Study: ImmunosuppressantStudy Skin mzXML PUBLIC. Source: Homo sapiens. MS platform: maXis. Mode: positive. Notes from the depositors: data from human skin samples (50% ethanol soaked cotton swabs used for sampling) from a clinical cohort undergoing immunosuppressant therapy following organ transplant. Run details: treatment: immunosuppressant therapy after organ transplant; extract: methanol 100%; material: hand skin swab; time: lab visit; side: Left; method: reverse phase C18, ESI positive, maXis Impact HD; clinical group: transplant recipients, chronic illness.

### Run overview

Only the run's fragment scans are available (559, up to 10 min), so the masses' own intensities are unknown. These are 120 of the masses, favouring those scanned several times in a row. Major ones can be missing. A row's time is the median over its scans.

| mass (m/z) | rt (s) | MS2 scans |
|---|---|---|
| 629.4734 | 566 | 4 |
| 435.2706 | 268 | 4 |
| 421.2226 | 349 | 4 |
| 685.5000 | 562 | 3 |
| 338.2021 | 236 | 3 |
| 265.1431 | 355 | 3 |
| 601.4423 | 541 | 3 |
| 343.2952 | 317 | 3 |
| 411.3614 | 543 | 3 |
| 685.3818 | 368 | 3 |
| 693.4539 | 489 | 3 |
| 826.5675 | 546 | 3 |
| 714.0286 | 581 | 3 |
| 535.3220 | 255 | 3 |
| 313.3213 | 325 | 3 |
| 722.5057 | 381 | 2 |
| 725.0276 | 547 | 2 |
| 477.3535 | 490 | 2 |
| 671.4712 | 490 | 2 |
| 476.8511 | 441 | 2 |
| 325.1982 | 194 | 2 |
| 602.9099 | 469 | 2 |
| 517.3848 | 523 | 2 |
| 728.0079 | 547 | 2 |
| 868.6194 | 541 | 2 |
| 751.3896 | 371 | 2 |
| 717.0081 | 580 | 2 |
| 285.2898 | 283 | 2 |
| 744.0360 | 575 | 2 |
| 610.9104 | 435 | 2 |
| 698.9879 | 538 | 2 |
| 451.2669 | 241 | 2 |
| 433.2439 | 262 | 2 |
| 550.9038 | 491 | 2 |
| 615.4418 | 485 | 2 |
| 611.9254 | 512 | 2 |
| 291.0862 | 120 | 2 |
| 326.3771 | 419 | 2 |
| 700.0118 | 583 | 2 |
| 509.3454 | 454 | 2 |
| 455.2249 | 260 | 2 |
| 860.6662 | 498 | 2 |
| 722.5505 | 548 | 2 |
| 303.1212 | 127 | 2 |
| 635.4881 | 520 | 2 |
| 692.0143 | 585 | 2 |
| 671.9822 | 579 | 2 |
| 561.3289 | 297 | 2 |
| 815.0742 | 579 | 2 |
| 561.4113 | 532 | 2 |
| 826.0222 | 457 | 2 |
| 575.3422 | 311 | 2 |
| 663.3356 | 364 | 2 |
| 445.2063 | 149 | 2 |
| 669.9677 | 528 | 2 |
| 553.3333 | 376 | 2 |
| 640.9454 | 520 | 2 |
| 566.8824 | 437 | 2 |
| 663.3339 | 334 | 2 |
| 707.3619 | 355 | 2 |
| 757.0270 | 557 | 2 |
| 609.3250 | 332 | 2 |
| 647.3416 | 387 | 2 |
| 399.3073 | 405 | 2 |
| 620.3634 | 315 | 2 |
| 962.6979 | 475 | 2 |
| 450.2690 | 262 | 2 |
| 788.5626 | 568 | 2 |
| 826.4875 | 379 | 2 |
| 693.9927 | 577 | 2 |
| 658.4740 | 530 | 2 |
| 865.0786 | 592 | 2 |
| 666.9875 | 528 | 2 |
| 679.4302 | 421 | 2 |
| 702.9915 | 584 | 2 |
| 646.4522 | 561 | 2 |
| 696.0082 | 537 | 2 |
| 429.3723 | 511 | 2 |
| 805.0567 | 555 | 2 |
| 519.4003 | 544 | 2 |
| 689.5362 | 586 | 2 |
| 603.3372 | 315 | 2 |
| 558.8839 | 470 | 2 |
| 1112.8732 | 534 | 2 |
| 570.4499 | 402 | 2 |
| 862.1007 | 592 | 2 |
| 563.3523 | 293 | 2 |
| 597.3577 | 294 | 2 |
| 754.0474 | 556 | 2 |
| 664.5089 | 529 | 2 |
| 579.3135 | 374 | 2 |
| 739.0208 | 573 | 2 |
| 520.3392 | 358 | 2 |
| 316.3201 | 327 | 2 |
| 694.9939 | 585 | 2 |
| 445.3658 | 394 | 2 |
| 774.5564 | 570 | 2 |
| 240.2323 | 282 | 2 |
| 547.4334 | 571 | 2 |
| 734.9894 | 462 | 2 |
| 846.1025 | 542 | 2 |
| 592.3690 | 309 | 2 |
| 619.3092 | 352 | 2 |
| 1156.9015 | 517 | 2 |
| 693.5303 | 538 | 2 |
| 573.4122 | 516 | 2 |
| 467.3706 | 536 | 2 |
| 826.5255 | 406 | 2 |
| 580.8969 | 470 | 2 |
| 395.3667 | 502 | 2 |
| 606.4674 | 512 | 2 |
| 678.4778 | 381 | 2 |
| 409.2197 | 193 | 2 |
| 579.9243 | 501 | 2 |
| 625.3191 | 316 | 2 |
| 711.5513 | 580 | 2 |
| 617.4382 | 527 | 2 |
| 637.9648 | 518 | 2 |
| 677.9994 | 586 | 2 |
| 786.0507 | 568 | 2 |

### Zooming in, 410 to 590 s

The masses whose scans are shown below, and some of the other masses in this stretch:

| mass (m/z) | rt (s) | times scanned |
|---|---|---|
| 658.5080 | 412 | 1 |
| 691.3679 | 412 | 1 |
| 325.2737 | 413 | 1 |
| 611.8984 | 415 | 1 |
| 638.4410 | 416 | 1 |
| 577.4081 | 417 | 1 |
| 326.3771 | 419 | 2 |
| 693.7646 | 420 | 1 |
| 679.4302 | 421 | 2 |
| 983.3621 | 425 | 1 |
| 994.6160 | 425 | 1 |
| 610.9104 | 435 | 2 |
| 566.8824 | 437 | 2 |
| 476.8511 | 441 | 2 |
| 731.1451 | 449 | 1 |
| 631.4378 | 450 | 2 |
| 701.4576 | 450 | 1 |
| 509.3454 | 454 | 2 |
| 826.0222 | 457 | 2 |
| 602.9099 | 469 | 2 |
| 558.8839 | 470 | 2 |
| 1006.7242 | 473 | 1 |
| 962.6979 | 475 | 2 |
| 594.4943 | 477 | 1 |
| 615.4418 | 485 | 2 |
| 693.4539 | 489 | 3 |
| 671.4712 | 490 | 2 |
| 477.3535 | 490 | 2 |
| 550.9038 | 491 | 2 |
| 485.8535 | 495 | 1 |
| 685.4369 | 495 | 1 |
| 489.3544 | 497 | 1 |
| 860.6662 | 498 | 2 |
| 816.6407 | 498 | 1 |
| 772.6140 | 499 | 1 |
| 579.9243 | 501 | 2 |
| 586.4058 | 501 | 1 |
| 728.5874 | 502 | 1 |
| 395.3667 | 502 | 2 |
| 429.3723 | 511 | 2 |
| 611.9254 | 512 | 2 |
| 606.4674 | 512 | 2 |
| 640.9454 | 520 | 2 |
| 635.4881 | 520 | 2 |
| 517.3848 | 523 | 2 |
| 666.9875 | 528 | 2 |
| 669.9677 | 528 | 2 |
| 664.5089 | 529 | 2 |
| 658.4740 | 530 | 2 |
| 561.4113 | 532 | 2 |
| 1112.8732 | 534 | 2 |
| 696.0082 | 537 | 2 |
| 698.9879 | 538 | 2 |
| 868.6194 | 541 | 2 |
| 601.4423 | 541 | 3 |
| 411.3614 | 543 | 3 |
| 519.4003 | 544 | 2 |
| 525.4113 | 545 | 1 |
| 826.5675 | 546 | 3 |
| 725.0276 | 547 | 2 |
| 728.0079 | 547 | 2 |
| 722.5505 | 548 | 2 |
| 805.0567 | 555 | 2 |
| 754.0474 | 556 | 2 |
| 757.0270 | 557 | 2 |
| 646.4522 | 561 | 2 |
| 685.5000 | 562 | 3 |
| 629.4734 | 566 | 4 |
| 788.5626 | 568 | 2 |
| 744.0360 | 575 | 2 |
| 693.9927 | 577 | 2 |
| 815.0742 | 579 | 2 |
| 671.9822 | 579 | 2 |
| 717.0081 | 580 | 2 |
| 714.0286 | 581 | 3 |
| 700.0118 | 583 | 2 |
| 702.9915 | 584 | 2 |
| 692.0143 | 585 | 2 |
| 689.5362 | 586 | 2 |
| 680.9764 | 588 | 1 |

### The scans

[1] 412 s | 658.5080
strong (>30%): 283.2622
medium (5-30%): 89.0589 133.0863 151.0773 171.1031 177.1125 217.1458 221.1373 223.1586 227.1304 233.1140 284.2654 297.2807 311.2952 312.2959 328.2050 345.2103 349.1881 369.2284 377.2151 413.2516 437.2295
Likely formula C33H68O11 ([M+NH4]+, ion C33H72NO11+). This scan alone may not settle the call. Estimated probability 0.88.
Chance of each structure for C33H68O11 [M+NH4]+:
- 39% C13-Alcohol-10-ethoxylate, CCCCCCCCCCCCCOCCOCCOCCOCCOCCOCCOCCOCCOCCOCCO
- 5% CC(C)CCCCCCCCCCOCCOCCOCCOCCOCCOCCOCCOCCOCCOCCO
- 56% none of these
Assigned peaks:
- 89.0589: C4H9O2+
- 133.0863: C6H13O3+
- 177.1125: C8H17O4+
- 221.1373: C10H21O5+
- 227.1304: C15H17NO+•
- 297.2807: C19H37O2+

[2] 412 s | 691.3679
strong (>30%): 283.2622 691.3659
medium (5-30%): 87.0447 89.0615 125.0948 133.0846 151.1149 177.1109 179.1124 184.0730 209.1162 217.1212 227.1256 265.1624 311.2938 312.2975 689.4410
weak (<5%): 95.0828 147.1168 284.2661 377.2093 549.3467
Ion formula probably C35H56NaO12+. This scan alone may not settle the call. Estimated probability 0.73.
Assigned peaks:
- 87.0447: C4H7O2+
- 147.1168: C11H15+
- 227.1256: C10H20NaO4+
- 691.3659: precursor

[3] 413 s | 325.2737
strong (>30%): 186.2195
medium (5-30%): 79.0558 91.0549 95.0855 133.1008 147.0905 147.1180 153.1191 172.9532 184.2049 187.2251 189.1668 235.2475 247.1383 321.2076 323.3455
Ion formula probably C20H37O3+.

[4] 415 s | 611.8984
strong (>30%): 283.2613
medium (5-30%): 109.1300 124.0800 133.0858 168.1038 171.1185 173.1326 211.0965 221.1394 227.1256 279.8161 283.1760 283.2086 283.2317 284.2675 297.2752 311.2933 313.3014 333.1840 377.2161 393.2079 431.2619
Low-mass fragments fit 173.1326 C13H17+.

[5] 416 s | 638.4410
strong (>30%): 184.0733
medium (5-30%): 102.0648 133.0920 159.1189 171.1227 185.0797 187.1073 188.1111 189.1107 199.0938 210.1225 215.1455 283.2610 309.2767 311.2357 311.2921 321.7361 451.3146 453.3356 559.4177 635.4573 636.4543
Ion formula probably C32H65NO9P+. This scan alone may not settle the call.

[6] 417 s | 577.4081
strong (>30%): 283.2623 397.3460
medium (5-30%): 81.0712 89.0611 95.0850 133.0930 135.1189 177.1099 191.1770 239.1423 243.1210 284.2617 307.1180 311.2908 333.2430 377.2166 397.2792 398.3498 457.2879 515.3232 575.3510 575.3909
Ion formula probably C34H57O7+. Estimated probability 0.53.
Chance of each structure for C34H56O7 [M+H]+:
- 7% CC(C)C(C)CCC(C)C1CCC2C3CC=C4CC(OC5OC(CO)C(O)C(O)C5O)CCC4(C)C3C(=O)CC12C
- 6% CC1CCC2(CC3CC4C5CCC6CC(OC7OC(CO)C(O)C(O)C7O)CCC6(C)C5CCC4(C)C3C2C)OC1
- 87% none of these
Assigned peaks:
- 95.0850: C7H11+
- 239.1423: C17H19O+
- 307.1180: C16H19O6+
- 333.2430: C21H33O3+
- 397.3460: C28H45O+

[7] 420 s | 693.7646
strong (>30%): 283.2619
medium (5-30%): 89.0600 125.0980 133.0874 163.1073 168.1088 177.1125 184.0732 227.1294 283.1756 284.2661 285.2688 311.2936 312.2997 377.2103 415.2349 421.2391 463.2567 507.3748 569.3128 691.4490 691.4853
Low-mass fragments fit 163.1073 C6H15N2O3+, 89.0600 C4H9O2+.

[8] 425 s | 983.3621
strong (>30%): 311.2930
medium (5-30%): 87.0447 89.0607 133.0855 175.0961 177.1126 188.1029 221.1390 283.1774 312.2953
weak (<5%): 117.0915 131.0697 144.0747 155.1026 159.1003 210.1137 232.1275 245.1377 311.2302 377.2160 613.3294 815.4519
Low-mass fragments fit 89.0607 C4H9O2+, 87.0447 C4H7O2+.

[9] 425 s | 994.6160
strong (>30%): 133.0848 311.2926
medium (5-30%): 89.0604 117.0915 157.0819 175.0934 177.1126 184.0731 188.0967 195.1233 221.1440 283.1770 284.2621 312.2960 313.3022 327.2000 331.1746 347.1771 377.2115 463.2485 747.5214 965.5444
Low-mass fragments fit 117.0915 C6H13O2+, 89.0604 C4H9O2+.

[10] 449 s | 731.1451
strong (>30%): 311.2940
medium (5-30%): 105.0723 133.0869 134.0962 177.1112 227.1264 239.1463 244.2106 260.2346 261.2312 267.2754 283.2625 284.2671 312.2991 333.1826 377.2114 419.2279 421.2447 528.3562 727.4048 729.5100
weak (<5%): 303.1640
Low-mass fragments fit 134.0962 C9H12N+, 133.0869 C6H13O3+.

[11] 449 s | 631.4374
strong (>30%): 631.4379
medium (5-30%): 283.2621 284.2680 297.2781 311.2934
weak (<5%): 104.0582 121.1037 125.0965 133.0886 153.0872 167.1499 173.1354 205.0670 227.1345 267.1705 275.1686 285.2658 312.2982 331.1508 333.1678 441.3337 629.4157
Ion formula probably C32H64NaO10+. This ion alone may not settle the call.

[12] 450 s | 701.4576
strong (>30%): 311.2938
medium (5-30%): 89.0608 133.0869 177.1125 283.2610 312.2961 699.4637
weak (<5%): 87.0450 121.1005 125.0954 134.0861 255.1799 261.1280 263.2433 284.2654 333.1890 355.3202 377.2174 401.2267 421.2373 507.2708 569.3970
Low-mass fragments fit 133.0869 C6H13O3+, 89.0608 C4H9O2+.

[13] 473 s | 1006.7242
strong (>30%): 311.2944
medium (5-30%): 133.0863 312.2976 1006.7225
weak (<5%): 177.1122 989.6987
Likely formula C50H100O18 ([M+NH4]+, ion C50H104NO18+). Estimated probability 0.92.
Chance of each structure for C50H100O18 [M+NH4]+:
- 21% CCCCCCCCCCCCCCCCCC(=O)OCCOCCOCCOCCOCCOCCOCCOCCOCCOCCOCCOCCOCCOCCOCCOCCO (in silico)
- 79% none of these
Assigned peaks:
- 133.0863: C6H13O3+
- 177.1122: C8H17O4+
- 1006.7225: precursor

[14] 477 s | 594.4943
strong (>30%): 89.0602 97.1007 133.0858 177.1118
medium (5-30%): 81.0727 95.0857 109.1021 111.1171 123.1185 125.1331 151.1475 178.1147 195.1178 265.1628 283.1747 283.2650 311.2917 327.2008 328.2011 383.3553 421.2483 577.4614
Likely formula C32H64O8 ([M+NH4]+, ion C32H68NO8+). Estimated probability 0.94.
Chance of each structure for C32H64O8 [M+NH4]+:
- 38% CCCCCCCCC=CCCCCCCCCOCCOCCOCCOCCOCCOCCOCCO
- 62% none of these
Assigned peaks:
- 95.0857: C7H11+
- 97.1007: C7H13+
- 109.1021: C8H13+
- 111.1171: C8H15+
- 125.1331: C9H17+
- 151.1475: C11H19+
- 195.1178: C15H15+
- 283.1747: C12H27O7+
- 327.2008: C14H31O8+

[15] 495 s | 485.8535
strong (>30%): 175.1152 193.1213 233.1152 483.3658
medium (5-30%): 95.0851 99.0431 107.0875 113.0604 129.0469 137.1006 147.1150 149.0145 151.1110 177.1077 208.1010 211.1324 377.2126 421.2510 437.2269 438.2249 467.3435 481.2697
Low-mass fragments fit 113.0604 C6H9O2+, 95.0851 C7H11+.

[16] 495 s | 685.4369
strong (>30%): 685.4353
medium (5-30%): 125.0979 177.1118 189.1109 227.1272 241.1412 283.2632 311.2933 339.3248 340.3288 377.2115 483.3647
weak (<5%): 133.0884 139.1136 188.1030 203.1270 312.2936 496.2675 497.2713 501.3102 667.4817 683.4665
Ion formula C42H63NaO4P+; adduct and structure open. This ion alone may not settle the call.

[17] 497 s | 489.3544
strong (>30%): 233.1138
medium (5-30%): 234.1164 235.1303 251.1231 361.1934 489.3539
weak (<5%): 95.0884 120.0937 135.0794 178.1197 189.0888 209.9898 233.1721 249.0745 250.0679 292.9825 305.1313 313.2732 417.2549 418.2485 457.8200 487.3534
Likely formula C28H50O5 ([M+Na]+, ion C28H50NaO5+). Estimated probability 0.86.
Assigned peaks:
- 233.1138: C12H18NaO3+
- 235.1303: C12H20NaO3+
- 489.3539: precursor

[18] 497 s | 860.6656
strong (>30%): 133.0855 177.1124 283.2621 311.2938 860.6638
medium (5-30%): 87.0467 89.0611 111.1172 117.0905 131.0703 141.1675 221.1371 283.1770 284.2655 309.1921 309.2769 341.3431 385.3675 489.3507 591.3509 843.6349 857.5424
Ion formula probably C44H94NO14+. Estimated probability 0.58.
Chance of each structure for C44H90O14 [M+NH4]+:
- 39% CCCCCCCCCCCCCCCCCCOCCOCCOCCOCCOCCOCCOCCOCCOCCOCCOCCOCCOCCO
- 61% none of these
Assigned peaks:
- 111.1172: C8H15+
- 117.0905: C6H13O2+
- 131.0703: C6H11O3+
- 133.0855: C6H13O3+
- 177.1124: C8H17O4+
- 221.1371: C10H21O5+
- 283.1770: C12H27O7+
- 309.1921: C14H29O7+
- 309.2769: C20H37O2+
- 341.3431: C22H45O2+
- 385.3675: C24H49O3+
- 860.6638: precursor

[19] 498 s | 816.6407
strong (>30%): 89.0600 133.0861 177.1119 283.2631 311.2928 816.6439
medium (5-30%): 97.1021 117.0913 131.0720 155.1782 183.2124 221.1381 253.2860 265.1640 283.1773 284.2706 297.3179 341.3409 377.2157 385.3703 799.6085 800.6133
[M+NH4]+ of C42H86O13; a weak lead is CCCCCCCCCCCCCCCCCCOCCOCCOCCOCCOCCOCCOCCOCCOCCOCCOCCOCCO or something close to it. Estimated probability 0.51.
Chance of each structure for C42H86O13 [M+NH4]+:
- 40% CCCCCCCCCCCCCCCCCCOCCOCCOCCOCCOCCOCCOCCOCCOCCOCCOCCOCCO
- 3% CC(CCC(COCCOCCOCCOCCOCCOCCOCCOCCOCCOCCOCCOCCO)C(C)CC(C)(C)C)CC(C)(C)C
- 57% none of these
Assigned peaks:
- 89.0600: C4H9O2+
- 97.1021: C7H13+
- 117.0913: C6H13O2+
- 133.0861: C6H13O3+
- 177.1119: C8H17O4+
- 221.1381: C10H21O5+
- 265.1640: C12H25O6+
- 283.1773: C15H25NO4+•
- 341.3409: C22H45O2+
- 377.2157: C18H33O8+
- 800.6133: C41H86NO13+
- 816.6439: precursor

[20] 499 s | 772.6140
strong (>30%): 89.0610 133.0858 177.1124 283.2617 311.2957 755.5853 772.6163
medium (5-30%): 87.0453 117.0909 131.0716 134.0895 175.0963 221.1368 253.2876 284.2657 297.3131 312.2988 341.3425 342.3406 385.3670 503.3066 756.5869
[M+NH4]+ of C40H82O12; a weak lead is CCCCCCCCCCCCCCCCCCOCCOCCOCCOCCOCCOCCOCCOCCOCCOCCOCCO or something close to it. Estimated probability 0.52.
Chance of each structure for C40H82O12 [M+NH4]+:
- 33% CCCCCCCCCCCCCCCCCCOCCOCCOCCOCCOCCOCCOCCOCCOCCOCCOCCO
- 67% none of these
Assigned peaks:
- 117.0909: C6H13O2+
- 133.0858: C6H13O3+
- 175.0963: C8H15O4+
- 177.1124: C8H17O4+
- 253.2876: C18H37+
- 341.3425: C22H45O2+
- 385.3670: C24H49O3+
- 503.3066: C22H47O12+
- 755.5853: C40H83O12+
- 772.6163: precursor

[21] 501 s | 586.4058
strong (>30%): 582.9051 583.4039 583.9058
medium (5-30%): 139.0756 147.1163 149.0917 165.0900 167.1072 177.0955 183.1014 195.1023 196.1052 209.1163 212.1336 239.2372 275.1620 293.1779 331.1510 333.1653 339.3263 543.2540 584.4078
Low-mass fragments fit 149.0917 C5H13N2O3+, 147.1163 C11H15+.

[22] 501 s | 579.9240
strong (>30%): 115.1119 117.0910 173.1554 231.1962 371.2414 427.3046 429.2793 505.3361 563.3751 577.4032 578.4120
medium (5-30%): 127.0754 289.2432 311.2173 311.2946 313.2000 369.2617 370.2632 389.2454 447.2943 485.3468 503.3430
No annotation.

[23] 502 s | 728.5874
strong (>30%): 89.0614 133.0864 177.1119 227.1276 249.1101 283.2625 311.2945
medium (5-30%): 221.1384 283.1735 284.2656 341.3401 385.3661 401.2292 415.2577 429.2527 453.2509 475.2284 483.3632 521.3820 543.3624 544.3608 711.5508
[M+NH4]+ of C38H78O11; a weak lead is CCCCCCCCCCCCCCCCCCOCCOCCOCCOCCOCCOCCOCCOCCOCCOCCO or something close to it. Estimated probability 0.52.
Chance of each structure for C38H78O11 [M+NH4]+:
- 35% CCCCCCCCCCCCCCCCCCOCCOCCOCCOCCOCCOCCOCCOCCOCCOCCO
- 65% none of these
Assigned peaks:
- 227.1276: C12H19O4+
- 283.1735: C12H27O7+
- 341.3401: C22H45O2+
- 385.3661: C24H49O3+

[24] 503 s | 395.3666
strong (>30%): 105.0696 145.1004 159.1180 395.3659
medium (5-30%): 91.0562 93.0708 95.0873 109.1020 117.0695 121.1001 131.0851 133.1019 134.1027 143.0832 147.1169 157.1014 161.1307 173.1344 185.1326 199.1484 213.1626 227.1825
Ion formula C29H47+; adduct and structure open. Estimated probability 0.96. Class: Steroids and steroid derivatives.
Chance of each structure:
- 18% Ikshusterol, CCC(CCC(C)C1CCC2C3C(O)C=C4CC(O)CCC4(C)C3CCC12C)C(C)C as [M+H-2H2O]+
- 5% CCC(C=CC(C)C1CCC2C3CC=C4C=CCCC4(C)C3CCC12C)C(C)C as [M+H]+
- 4% CC(C)C(C)CCC(C)C1(C)CCC2C3C(O)C=C4CC(O)CCC4(C)C3CCC21C as [M+H-2H2O]+
- 73% none of these
Assigned peaks:
- 93.0708: C7H9+
- 105.0696: C8H9+
- 109.1020: C8H13+
- 117.0695: C9H9+
- 131.0851: C10H11+
- 133.1019: C10H13+
- 145.1004: C11H13+
- 147.1169: C11H15+
- 157.1014: C12H13+
- 185.1326: C14H17+
- 199.1484: C15H19+
- 213.1626: C16H21+
- 395.3659: precursor

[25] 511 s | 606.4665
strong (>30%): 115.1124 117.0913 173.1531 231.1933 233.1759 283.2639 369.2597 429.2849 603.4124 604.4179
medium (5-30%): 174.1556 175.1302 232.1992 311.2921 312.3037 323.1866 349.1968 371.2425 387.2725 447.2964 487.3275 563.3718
Low-mass fragments fit 117.0913 C6H13O2+, 115.1124 C7H15O+.

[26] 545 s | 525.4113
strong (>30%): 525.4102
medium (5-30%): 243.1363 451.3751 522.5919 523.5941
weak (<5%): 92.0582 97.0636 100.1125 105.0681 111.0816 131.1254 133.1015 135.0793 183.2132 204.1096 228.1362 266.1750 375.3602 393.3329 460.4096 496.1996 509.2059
Low-mass fragments fit 133.1015 C10H13+, 100.1125 C6H14N+.

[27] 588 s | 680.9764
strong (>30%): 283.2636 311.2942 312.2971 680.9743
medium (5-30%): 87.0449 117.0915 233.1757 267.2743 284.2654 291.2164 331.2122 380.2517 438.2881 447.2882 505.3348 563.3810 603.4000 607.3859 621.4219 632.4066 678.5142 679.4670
Low-mass fragments fit 117.0915 C6H13O2+, 87.0449 C4H7O2+.

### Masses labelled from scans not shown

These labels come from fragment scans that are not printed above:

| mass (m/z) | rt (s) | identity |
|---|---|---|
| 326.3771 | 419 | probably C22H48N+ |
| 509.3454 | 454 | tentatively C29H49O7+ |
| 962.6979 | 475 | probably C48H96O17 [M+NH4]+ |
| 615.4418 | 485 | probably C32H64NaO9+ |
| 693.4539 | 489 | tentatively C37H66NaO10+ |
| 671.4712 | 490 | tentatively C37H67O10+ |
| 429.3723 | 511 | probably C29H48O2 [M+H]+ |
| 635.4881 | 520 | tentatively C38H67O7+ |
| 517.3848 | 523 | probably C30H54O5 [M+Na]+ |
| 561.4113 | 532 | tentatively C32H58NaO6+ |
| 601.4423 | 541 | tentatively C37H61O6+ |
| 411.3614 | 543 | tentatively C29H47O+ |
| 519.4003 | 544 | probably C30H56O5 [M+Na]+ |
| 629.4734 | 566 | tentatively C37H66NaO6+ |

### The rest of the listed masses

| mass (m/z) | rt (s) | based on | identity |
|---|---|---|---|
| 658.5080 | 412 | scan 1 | probably C33H68O11 [M+NH4]+ |
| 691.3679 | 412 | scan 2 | tentatively C35H56NaO12+ |
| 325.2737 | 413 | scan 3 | tentatively C20H37O3+ |
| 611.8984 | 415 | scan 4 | not assigned |
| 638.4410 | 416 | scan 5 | tentatively C32H65NO9P+ |
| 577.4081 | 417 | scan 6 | tentatively C34H57O7+ |
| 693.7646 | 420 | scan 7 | not assigned |
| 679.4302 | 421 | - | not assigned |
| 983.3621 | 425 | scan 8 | not assigned |
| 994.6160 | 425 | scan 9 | not assigned |
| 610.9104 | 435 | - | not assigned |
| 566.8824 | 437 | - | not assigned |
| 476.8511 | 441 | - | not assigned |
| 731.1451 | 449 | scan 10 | not assigned |
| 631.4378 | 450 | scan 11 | tentatively C32H64NaO10+ |
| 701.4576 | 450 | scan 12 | not assigned |
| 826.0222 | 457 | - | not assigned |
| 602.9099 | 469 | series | likely a PEG-type polymer or detergent, in a series with steps of C2H4O |
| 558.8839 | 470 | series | likely a PEG-type polymer or detergent, in a series with steps of C2H4O |
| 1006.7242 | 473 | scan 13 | probably C50H100O18 [M+NH4]+ |
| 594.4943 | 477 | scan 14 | probably C32H64O8 [M+NH4]+ |
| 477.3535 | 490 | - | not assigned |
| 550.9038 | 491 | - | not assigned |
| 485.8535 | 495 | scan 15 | not assigned |
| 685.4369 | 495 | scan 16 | probably C42H63NaO4P+ |
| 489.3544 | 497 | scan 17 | probably C28H50O5 [M+Na]+ |
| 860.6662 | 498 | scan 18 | tentatively C44H94NO14+ |
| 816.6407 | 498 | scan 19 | tentatively CCCCCCCCCCCCCCCCCCOCCOCCOCCOCCOCCOCCOCCOCCOCCOCCOCCOCCO or an isomer, C42H86O13 [M+NH4]+, usually a lab contaminant |
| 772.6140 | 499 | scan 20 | tentatively CCCCCCCCCCCCCCCCCCOCCOCCOCCOCCOCCOCCOCCOCCOCCOCCOCCO or an isomer, C40H82O12 [M+NH4]+, usually a lab contaminant |
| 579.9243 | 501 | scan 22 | not assigned |
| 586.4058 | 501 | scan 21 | not assigned |
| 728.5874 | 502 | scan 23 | tentatively CCCCCCCCCCCCCCCCCCOCCOCCOCCOCCOCCOCCOCCOCCOCCOCCO or an isomer, C38H78O11 [M+NH4]+, usually a lab contaminant |
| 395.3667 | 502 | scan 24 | C29H47+ |
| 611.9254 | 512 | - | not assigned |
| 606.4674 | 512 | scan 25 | not assigned |
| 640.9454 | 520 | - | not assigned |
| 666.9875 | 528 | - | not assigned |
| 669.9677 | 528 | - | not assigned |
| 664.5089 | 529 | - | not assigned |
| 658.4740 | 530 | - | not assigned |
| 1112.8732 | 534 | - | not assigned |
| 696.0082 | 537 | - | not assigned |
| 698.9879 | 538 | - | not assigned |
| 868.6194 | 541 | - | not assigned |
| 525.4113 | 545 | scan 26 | not assigned |
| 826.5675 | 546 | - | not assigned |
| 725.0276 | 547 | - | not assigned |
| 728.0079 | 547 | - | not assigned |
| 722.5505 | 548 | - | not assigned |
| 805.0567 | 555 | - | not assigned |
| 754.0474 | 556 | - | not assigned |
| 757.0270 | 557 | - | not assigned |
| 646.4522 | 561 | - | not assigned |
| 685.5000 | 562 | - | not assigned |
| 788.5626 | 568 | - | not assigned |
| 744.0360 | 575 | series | likely a PEG-type polymer or detergent, in a series with steps of C2H4O |
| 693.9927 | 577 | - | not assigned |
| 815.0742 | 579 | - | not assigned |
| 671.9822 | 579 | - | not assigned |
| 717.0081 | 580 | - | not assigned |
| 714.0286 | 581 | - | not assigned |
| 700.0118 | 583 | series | likely a PEG-type polymer or detergent, in a series with steps of C2H4O |
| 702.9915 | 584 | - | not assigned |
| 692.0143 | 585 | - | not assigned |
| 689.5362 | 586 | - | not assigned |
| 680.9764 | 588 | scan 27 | not assigned |